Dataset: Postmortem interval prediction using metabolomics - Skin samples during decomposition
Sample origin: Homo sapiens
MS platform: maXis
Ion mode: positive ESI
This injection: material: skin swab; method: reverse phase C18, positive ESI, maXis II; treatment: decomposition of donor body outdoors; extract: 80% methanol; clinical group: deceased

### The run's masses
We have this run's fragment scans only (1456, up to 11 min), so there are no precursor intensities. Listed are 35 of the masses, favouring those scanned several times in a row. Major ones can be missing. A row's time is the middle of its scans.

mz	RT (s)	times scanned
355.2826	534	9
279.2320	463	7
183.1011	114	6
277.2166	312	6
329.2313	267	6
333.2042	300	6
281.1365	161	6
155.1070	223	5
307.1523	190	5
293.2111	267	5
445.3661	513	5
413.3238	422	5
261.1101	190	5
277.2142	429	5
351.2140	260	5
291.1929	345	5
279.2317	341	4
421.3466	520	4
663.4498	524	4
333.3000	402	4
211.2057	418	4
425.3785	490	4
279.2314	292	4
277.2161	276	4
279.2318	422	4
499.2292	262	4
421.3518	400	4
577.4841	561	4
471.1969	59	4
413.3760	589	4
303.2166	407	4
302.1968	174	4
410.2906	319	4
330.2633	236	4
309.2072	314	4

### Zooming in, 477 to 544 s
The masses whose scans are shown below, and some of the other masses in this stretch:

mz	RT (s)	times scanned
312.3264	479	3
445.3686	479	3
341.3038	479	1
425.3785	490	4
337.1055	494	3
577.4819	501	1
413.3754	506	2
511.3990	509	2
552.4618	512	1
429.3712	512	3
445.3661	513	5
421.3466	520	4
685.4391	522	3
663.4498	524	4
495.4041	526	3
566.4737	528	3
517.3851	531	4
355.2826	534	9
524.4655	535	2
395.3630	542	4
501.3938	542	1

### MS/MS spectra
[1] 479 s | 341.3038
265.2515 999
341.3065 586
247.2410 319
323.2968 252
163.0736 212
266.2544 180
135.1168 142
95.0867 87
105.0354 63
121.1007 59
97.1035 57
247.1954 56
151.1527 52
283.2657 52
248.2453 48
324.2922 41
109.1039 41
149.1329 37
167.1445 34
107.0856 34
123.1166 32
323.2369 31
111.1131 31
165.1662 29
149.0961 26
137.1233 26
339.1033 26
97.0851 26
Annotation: The ion is C21H41O3+.
Fragment ions: 95.0867 C7H11+; 121.1007 C9H13+; 135.1168 C10H15+; 247.2410 C18H31+; 265.2515 C18H33O+; 283.2657 C18H35O2+; 323.2968 C21H39O2+; 341.3065 C21H41O3+ (precursor)

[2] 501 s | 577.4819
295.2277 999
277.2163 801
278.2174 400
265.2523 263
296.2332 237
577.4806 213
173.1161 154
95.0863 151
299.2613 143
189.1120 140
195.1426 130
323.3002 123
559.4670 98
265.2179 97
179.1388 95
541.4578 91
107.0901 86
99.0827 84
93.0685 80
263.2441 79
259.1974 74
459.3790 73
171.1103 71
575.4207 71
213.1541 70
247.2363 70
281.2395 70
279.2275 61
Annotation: The ion is C36H65O5+.
Fragment ions: 93.0685 C7H9+; 95.0863 C7H11+; 173.1161 C9H17O3+; 189.1120 C9H17O4+; 265.2179 C17H29O2+; 265.2523 C18H33O+; 277.2163 C18H29O2+; 295.2277 C18H31O3+; 299.2613 C18H35O3+; 459.3790 C30H51O3+; 541.4578 C36H61O3+; 559.4670 C36H63O4+; 577.4806 C36H65O5+ (precursor)

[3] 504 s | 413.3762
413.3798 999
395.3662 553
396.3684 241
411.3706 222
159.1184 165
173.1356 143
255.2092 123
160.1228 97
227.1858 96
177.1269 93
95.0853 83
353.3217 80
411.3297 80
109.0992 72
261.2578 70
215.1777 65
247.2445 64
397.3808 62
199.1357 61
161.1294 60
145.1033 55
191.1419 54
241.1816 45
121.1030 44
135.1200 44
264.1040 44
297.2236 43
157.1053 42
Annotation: The ion is C29H49O+.
Fragment ions: 95.0853 C7H11+; 121.1030 C9H13+; 159.1184 C12H15+; 177.1269 C12H17O+; 191.1419 C13H19O+; 215.1777 C16H23+; 247.2445 C18H31+; 255.2092 C19H27+; 261.2578 C19H33+; 353.3217 C26H41+; 395.3662 C29H47+; 413.3798 C29H49O+ (precursor)

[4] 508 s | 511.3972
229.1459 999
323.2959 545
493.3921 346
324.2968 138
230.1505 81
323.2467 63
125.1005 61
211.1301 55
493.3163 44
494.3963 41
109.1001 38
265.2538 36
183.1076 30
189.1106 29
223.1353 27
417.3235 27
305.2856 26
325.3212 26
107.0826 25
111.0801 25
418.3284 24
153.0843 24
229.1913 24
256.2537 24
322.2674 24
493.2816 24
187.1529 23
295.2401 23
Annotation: C30H55O6+; most likely C30H54O6 as [M+H]+. No structure assigned. Class: Fatty Acyls.
Ranked candidates for C30H54O6 [M+H]+: 5% CCCCCCCCC=CCCCCCCCC(=O)OCC(C)OC(=O)CCCCCCCC(=O)O (in silico); 5% CCCCCCCCC=CCCCCCCCC(=O)OCCCOC(=O)CCCCCCCC(=O)O (in silico); 4% CCCCCCCCC=CCCCCCCCC(=O)OC(C)COC(=O)CCCCCCCC(=O)O (in silico); 86% not listed
Fragment ions: 229.1459 C12H21O4+; 323.2959 C21H39O2+; 493.3921 C30H53O5+

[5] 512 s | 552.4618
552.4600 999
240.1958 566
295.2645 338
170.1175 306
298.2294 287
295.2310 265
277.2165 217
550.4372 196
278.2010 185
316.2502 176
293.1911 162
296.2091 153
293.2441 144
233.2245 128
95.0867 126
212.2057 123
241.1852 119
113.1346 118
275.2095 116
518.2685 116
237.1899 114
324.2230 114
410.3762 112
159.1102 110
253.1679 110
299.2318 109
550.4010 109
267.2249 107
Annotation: Tentative composition C33H62NO5+. Another ion of the same compound would help confirm this.
Fragment ions: 95.0867 C7H11+; 170.1175 C9H16NO2+; 233.2245 C17H29+; 240.1958 C14H26NO2+; 277.2165 C18H29O2+; 293.1911 C21H25O+; 295.2645 C19H35O2+; 316.2502 C17H34NO4+; 552.4600 C33H62NO5+ (precursor)

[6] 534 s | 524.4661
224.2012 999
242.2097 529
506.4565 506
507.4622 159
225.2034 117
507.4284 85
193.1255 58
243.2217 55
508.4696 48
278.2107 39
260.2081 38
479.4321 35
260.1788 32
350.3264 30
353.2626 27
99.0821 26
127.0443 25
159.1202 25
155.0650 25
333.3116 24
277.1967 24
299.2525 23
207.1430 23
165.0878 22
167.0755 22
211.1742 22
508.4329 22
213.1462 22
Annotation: The ion is C32H62NO4+.
Fragment ions: 224.2012 C14H26NO+; 242.2097 C14H28NO2+; 506.4565 C32H60NO3+

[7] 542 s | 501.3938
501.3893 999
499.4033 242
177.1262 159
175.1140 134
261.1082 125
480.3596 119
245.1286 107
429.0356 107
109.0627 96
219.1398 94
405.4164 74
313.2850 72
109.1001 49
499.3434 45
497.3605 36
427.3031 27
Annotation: Tentative composition C30H54NaO4+. Another ion of the same compound would help confirm this.

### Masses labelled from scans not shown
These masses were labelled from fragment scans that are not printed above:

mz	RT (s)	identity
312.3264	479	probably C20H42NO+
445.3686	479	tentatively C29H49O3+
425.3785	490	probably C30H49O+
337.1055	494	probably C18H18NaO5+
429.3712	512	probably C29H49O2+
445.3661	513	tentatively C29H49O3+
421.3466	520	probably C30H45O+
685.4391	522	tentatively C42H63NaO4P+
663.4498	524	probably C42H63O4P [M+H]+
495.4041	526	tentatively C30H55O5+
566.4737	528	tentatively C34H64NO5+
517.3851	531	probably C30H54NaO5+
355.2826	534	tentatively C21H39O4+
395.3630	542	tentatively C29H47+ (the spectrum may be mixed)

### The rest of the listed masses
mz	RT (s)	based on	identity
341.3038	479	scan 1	C21H41O3+
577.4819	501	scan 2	C36H65O5+
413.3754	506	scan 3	C29H49O+
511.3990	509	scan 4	probably C30H54O6 [M+H]+
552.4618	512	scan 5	tentatively C33H62NO5+
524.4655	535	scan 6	C32H62NO4+
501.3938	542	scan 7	tentatively C30H54NaO4+